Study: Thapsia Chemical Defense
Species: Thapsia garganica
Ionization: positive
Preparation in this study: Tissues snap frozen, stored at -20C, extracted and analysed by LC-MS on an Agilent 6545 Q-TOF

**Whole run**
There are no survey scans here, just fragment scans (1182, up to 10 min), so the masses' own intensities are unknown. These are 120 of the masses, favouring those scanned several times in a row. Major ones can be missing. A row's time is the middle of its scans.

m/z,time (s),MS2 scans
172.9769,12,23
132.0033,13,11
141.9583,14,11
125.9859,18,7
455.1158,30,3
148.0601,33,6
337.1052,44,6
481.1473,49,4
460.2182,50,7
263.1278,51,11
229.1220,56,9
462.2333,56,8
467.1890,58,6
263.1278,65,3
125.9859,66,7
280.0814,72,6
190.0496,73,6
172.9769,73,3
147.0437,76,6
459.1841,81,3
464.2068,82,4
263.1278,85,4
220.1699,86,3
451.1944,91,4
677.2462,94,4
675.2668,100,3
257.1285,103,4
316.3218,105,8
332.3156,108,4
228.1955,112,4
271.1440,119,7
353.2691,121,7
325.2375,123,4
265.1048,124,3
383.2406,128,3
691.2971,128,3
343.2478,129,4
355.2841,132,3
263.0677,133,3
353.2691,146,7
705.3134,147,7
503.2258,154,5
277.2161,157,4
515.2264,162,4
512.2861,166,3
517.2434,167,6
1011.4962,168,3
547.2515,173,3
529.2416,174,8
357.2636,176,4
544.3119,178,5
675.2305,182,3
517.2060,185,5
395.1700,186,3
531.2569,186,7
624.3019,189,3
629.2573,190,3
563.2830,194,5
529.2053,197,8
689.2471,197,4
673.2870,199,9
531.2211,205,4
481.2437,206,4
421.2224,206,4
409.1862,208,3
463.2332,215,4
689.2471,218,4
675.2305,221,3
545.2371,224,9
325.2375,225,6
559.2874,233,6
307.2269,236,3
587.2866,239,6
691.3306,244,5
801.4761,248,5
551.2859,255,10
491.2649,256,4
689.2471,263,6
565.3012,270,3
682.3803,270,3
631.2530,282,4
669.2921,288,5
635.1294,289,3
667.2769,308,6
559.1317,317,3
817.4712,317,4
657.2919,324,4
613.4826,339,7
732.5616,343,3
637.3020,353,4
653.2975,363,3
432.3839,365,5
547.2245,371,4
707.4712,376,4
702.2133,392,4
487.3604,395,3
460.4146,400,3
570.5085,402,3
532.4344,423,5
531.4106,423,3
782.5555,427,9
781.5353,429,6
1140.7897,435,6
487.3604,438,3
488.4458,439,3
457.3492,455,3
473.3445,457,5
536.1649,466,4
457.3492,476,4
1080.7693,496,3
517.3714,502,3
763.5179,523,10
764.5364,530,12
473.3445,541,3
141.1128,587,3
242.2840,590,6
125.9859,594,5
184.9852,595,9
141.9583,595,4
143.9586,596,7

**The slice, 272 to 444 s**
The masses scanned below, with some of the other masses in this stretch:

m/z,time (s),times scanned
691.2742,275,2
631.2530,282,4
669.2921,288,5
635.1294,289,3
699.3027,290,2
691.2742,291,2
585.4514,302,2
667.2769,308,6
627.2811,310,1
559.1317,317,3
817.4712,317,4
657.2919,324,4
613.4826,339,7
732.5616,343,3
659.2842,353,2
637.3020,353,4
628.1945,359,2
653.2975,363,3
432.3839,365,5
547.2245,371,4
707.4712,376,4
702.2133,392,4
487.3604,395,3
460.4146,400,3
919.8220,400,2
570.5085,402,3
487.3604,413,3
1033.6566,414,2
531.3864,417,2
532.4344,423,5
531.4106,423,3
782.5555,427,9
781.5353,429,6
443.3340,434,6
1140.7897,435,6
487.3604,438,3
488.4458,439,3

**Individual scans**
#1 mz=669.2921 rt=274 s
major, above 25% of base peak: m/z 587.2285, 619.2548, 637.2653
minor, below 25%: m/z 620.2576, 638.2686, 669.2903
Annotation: Tentative composition C37H41N4O8+.
Peak assignments:
m/z 669.2903 C37H41N4O8+ precursor
m/z 637.2653 C36H37N4O7+ loss of CH4O
m/z 619.2548 C36H35N4O6+
m/z 587.2285 C35H31N4O5+

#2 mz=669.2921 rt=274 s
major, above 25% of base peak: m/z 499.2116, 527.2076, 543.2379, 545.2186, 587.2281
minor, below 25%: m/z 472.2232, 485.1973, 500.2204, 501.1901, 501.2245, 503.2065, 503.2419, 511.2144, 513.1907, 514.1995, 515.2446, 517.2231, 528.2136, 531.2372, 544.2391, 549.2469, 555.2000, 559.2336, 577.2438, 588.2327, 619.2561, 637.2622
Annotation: Ion C37H41N4O8+, likely [M+H]+ of C37H40N4O8; structure open.
Peak assignments:
m/z 637.2622 C36H37N4O7+ loss of CH4O
m/z 619.2561 C36H35N4O6+
m/z 587.2281 C35H31N4O5+
m/z 577.2438 C34H33N4O5+ loss of C3H8O3
m/z 514.1995 C34H28NO4+
m/z 513.1907 C31H29O7+
m/z 511.2144 C26H31N4O7+
m/z 501.1901 C30H29O7+
m/z 500.2204 C34H30NO3+
m/z 499.2116 C31H31O6+

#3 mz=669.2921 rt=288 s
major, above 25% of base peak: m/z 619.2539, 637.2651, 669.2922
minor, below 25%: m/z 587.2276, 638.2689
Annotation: Tentative composition C37H41N4O8+.
Peak assignments:
m/z 669.2922 C37H41N4O8+ precursor
m/z 637.2651 C36H37N4O7+ loss of CH4O
m/z 619.2539 C36H35N4O6+
m/z 587.2276 C35H31N4O5+

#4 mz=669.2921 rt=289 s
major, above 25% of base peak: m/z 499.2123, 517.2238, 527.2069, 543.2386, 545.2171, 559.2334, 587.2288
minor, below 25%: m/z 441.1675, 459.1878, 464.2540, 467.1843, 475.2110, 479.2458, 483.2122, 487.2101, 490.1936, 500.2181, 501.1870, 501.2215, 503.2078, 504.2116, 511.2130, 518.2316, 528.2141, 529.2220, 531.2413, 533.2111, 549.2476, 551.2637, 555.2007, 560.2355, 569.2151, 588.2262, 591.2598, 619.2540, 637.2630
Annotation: Ion C37H41N4O8+, likely [M+H]+ of C37H40N4O8; structure open.
Peak assignments:
m/z 637.2630 C36H37N4O7+ loss of CH4O
m/z 619.2540 C36H35N4O6+
m/z 591.2598 C35H35N4O5+ loss of C2H6O3
m/z 587.2288 C35H31N4O5+
m/z 533.2111 C31H33O8+
m/z 531.2413 C26H35N4O8+
m/z 529.2220 C32H33O7+
m/z 518.2316 C34H32NO4+
m/z 501.1870 C30H29O7+
m/z 490.1936 C27H28N3O6+
m/z 467.1843 C30H27O5+
m/z 441.1675 C28H25O5+

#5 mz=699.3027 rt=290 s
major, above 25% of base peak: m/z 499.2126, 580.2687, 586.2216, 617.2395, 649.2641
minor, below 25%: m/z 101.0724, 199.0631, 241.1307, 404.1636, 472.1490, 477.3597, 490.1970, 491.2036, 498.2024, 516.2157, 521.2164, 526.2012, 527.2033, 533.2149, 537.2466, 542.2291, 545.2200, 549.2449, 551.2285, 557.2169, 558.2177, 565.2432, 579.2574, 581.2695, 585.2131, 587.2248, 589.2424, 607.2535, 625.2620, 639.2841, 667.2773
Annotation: Ion C38H43N4O9+, likely [M+H]+ of C38H42N4O9; structure open. Likely class: Tetrapyrroles and derivatives. This scan alone may not settle the call.
Peak assignments:
m/z 667.2773 C37H39N4O8+ loss of CH4O
m/z 649.2641 C37H37N4O7+
m/z 625.2620 C35H37N4O7+ loss of C3H6O2
m/z 617.2395 C36H33N4O6+
m/z 607.2535 C35H35N4O6+ loss of C3H8O3
m/z 586.2216 C37H32NO6+
m/z 580.2687 C36H38NO6+
m/z 558.2177 C31H32N3O7+
m/z 557.2169 C33H33O8+
m/z 545.2200 C26H33N4O9+
m/z 516.2157 C34H30NO4+
m/z 498.2024 C29H28N3O5+
m/z 472.1490 C26H22N3O6+
Structure candidates for C38H42N4O9 [M+H]+, most likely first:
COC(=O)CCC1=C(CC(=O)OC)c2cc3[nH]c(cc4nc(cc5[nH]c(cc1n2)c(CCC(=O)OC)c5CC(=O)OC)C(C)(C)C4=O)c(C)c3C: 0.09
COC(=O)CCC1=C(CC(=O)OC)c2cc3[nH]c(cc4nc(cc5[nH]c(cc1n2)c(CCC(=O)OC)c5CC(=O)OC)C(=O)C4(C)C)c(C)c3C: 0.05
not listed: 0.86

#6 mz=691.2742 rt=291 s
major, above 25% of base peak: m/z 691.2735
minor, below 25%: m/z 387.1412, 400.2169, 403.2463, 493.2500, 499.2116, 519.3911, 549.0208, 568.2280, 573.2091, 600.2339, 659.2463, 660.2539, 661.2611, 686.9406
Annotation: This mass peaks at the same time as that of scan 2, and the two masses fit one molecule, C37H40N4O8, as [M+H]+ there and [M+Na]+ here. That would make the ion C37H40N4NaO8+.
Peak assignments:
m/z 691.2735 C37H40N4NaO8+ precursor
m/z 661.2611 C36H38N4NaO7+ loss of CH2O
m/z 660.2539 C36H37N4NaO7+•
m/z 659.2463 C36H36N4NaO7+ loss of CH4O

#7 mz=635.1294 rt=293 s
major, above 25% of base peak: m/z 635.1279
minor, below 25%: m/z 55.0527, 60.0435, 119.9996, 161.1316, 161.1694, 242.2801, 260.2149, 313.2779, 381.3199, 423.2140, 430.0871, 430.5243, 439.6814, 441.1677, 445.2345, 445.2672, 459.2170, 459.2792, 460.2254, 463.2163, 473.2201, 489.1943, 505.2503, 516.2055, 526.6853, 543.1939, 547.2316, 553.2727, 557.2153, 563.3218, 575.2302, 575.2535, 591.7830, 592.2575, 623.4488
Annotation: Small ions: 161.1316 C12H17+, 60.0435 C2H6NO+. No confident formula. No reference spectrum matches.

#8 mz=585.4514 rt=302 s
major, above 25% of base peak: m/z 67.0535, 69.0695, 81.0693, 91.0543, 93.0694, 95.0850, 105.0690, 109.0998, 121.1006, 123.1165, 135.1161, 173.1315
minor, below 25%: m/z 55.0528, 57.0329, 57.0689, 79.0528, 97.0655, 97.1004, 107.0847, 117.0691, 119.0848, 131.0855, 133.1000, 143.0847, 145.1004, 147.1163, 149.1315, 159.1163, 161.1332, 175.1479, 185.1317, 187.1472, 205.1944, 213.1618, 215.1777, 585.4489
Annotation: Tentative composition C37H61O5+.
Peak assignments:
m/z 585.4489 C37H61O5+ precursor
m/z 215.1777 C16H23+
m/z 213.1618 C16H21+
m/z 205.1944 C15H25+
m/z 187.1472 C14H19+
m/z 185.1317 C14H17+
m/z 175.1479 C13H19+
m/z 173.1315 C13H17+
m/z 159.1163 C12H15+
m/z 149.1315 C11H17+
m/z 147.1163 C11H15+
m/z 145.1004 C11H13+
m/z 143.0847 C11H11+
m/z 135.1161 C10H15+
m/z 133.1000 C10H13+
m/z 131.0855 C10H11+
m/z 123.1165 C9H15+
m/z 121.1006 C9H13+
m/z 119.0848 C9H11+
m/z 117.0691 C9H9+
m/z 109.0998 C8H13+
m/z 107.0847 C8H11+
m/z 105.0690 C8H9+
m/z 97.1004 C7H13+
m/z 97.0655 C6H9O+
m/z 95.0850 C7H11+
m/z 93.0694 C7H9+
m/z 91.0543 C7H7+
m/z 81.0693 C6H9+
m/z 79.0528 C6H7+
m/z 69.0695 C5H9+
m/z 67.0535 C5H7+
m/z 57.0689 C4H9+
m/z 57.0329 C3H5O+
m/z 55.0528 C4H7+

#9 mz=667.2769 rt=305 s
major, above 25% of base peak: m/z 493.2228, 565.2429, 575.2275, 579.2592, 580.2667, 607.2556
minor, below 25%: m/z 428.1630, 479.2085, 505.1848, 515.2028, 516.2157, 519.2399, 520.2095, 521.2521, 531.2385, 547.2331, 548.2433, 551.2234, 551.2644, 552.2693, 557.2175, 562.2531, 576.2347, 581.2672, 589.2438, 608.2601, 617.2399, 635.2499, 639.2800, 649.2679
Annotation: Ion C37H39N4O8+, likely [M+H]+ of C37H38N4O8; structure open. Likely class: Tetrapyrroles and derivatives. This scan alone may not settle the call.
Peak assignments:
m/z 649.2679 C37H37N4O7+ loss of H2O
m/z 639.2800 C36H39N4O7+ loss of CO
m/z 635.2499 C36H35N4O7+ loss of CH4O
m/z 617.2399 C36H33N4O6+
m/z 607.2556 C35H35N4O6+ loss of C2H4O2
m/z 589.2438 C35H33N4O5+ loss of C2H6O3
m/z 579.2592 C34H35N4O5+ loss of C3H4O3
m/z 575.2275 C34H31N4O5+ loss of C3H8O3
m/z 565.2429 C33H33N4O5+
m/z 548.2433 C35H34NO5+
m/z 516.2157 C34H30NO4+
m/z 428.1630 C30H22NO2+

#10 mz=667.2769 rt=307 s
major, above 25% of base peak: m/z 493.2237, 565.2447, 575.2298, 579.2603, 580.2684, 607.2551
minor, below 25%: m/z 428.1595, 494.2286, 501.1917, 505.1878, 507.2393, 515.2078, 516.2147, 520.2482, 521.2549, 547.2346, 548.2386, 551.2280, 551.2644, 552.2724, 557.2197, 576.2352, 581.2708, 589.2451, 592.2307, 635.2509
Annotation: Ion C37H39N4O8+, likely [M+H]+ of C37H38N4O8; structure open. Likely class: Tetrapyrroles and derivatives. This scan alone may not settle the call.
Peak assignments:
m/z 635.2509 C36H35N4O7+ loss of CH4O
m/z 607.2551 C35H35N4O6+ loss of C2H4O2
m/z 592.2307 C36H34NO7+ loss of CH5N3O
m/z 589.2451 C35H33N4O5+ loss of C2H6O3
m/z 580.2684 C36H38NO6+ loss of CHN3O2
m/z 579.2603 C34H35N4O5+ loss of C3H4O3
m/z 575.2298 C34H31N4O5+ loss of C3H8O3
m/z 565.2447 C33H33N4O5+
m/z 557.2197 C34H29N4O4+
m/z 552.2724 C35H38NO5+
m/z 551.2280 C32H31N4O5+
m/z 547.2346 C33H31N4O4+
m/z 520.2482 C34H34NO4+

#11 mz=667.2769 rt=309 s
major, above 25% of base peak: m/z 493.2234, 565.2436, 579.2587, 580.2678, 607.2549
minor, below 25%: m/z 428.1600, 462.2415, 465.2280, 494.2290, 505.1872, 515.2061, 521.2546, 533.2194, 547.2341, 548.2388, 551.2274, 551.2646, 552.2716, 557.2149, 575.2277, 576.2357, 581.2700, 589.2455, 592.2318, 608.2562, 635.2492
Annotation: Tentative composition C37H39N4O8+. This scan alone may not settle the call.
Peak assignments:
m/z 635.2492 C36H35N4O7+ loss of CH4O
m/z 607.2549 C35H35N4O6+ loss of C2H4O2
m/z 592.2318 C36H34NO7+ loss of CH5N3O
m/z 589.2455 C35H33N4O5+ loss of C2H6O3
m/z 580.2678 C36H38NO6+ loss of CHN3O2
m/z 579.2587 C34H35N4O5+ loss of C3H4O3
m/z 575.2277 C34H31N4O5+ loss of C3H8O3
m/z 565.2436 C33H33N4O5+
m/z 552.2716 C35H38NO5+
m/z 551.2274 C32H31N4O5+
m/z 533.2194 C32H29N4O4+
m/z 462.2415 C32H32NO2+

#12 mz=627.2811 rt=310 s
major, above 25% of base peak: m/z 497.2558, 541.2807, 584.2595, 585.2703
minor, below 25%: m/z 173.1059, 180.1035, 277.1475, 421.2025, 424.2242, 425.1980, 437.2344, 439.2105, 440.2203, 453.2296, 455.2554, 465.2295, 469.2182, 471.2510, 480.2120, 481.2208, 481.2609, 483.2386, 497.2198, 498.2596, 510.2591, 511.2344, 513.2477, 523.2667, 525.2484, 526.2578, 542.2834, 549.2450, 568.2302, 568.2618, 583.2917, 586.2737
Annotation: Neutral losses: C2H2O to 585.2703, C3H2O3 to 541.2807. No confident formula. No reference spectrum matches.

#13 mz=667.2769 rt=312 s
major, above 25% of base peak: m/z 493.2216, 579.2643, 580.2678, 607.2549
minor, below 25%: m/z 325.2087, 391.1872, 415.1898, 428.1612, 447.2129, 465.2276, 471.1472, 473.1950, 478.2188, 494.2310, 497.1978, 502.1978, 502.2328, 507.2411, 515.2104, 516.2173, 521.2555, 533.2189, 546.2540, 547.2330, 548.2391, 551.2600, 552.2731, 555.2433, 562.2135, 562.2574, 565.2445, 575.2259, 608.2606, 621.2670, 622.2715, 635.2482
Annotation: Ion C37H39N4O8+, likely [M+H]+ of C37H38N4O8; structure open. Likely class: Tetrapyrroles and derivatives.
Peak assignments:
m/z 635.2482 C36H35N4O7+ loss of CH4O
m/z 621.2670 C36H37N4O6+ loss of CH2O2
m/z 607.2549 C35H35N4O6+ loss of C2H4O2
m/z 580.2678 C36H38NO6+ loss of CHN3O2
m/z 575.2259 C34H31N4O5+ loss of C3H8O3
m/z 565.2445 C33H33N4O5+
m/z 562.2574 C36H36NO5+
m/z 562.2135 C30H32N3O8+
m/z 552.2731 C35H38NO5+
m/z 546.2540 C31H36N3O6+
m/z 533.2189 C32H29N4O4+
m/z 516.2173 C34H30NO4+
m/z 515.2104 C25H31N4O8+
m/z 497.1978 C25H29N4O7+
m/z 494.2310 C32H32NO4+
m/z 471.1472 C22H23N4O8+

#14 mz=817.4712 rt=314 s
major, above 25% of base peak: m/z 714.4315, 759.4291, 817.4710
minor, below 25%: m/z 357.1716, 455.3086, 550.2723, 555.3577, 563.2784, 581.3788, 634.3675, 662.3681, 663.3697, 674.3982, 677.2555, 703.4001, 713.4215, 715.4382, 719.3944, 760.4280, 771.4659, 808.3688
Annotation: Tentative composition C43H70NaO13+. This scan alone may not settle the call.
Peak assignments:
m/z 817.4710 C43H70NaO13+ precursor
m/z 771.4659 C42H68NaO11+ loss of CH2O2
m/z 662.3681 C36H54O11+•
m/z 563.2784 C28H44NaO10+
m/z 455.3086 C27H44NaO4+
m/z 357.1716 C14H29O10+

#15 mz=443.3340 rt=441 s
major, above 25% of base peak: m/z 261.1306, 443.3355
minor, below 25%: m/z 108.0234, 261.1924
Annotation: Tentative composition C23H48NaO6+. This scan alone may not settle the call.
Peak assignments:
m/z 443.3355 C23H48NaO6+ precursor
m/z 261.1306 C10H22NaO6+
Structure candidates for C23H48O6 [M+Na]+, most likely first:
2-[2-[2-[2-(2-tridecoxyethoxy)ethoxy]ethoxy]ethoxy]ethanol, CCCCCCCCCCCCCOCCOCCOCCOCCOCCO: 0.22
CC(C)CCCCCCCCCCOCCOCCOCCOCCOCCO: 0.05
CCCCCCCCCC(CCC)OCCOCCOCCOCCOCCO: 0.03
not listed: 0.70

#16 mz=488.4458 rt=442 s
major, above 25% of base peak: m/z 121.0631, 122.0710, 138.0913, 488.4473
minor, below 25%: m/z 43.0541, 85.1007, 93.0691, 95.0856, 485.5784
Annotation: Tentatively N-Tetracosanoyltyramine, CCCCCCCCCCCCCCCCCCCCCCCC(=O)NCCc1ccc(O)cc1 or a related isomer (C32H57NO2, [M+H]+). Likely class: Phenols.
Peak assignments:
m/z 488.4473 C32H58NO2+ precursor
m/z 138.0913 C8H12NO+
m/z 122.0710 C8H10O+•
m/z 121.0631 C8H9O+
m/z 95.0856 C7H11+
m/z 93.0691 C7H9+
m/z 85.1007 C6H13+
m/z 43.0541 C3H7+

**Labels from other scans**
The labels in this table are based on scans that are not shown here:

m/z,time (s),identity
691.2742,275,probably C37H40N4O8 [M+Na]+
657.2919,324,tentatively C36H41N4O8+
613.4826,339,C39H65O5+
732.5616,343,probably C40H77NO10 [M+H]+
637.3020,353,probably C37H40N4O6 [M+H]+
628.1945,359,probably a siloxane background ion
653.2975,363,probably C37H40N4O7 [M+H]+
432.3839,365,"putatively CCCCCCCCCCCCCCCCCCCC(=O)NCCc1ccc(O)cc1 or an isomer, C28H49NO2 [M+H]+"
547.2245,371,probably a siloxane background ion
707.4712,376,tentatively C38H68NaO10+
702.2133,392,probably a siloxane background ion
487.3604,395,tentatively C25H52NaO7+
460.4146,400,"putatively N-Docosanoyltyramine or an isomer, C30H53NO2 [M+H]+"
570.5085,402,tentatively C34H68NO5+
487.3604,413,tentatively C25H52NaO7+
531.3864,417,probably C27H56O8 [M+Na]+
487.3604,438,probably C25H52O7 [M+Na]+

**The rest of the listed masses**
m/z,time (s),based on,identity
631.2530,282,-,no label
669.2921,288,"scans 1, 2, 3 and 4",probably C37H40N4O8 [M+H]+
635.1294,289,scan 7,no label
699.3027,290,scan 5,probably C38H42N4O9 [M+H]+
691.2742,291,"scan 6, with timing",probably [M+Na]+ of the molecule that gives 669.2921 (C37H40N4O8)
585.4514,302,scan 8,tentatively C37H61O5+
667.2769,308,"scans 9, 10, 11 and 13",probably C37H38N4O8 [M+H]+
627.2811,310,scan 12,no label
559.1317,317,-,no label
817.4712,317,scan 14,tentatively C43H70NaO13+
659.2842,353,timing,probably [M+Na]+ of the molecule that gives 637.3020 (C37H40N4O6)
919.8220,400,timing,probably [2M+H]+ of the molecule that gives 460.4146 (putatively N-Docosanoyltyramine or an isomer)
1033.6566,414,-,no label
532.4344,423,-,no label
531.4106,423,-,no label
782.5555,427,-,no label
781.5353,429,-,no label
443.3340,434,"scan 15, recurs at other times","tentatively C23H48NaO6+ (perhaps background, or a peak's tail)"
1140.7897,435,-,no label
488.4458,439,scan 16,"tentatively N-Tetracosanoyltyramine or an isomer, C32H57NO2 [M+H]+"

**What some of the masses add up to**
- At 288 s, 2 masses probably come from one molecule, C37H40N4O8: 669.2921 [M+H]+ and 691.2742 [M+Na]+.
- At 353 s, 2 masses probably come from one molecule, C37H40N4O6: 637.3020 [M+H]+ and 659.2842 [M+Na]+.
- At 400 s, 2 masses probably come from one molecule, putatively N-Docosanoyltyramine or an isomer (C30H53NO2): 460.4146 [M+H]+ and 919.8220 [2M+H]+.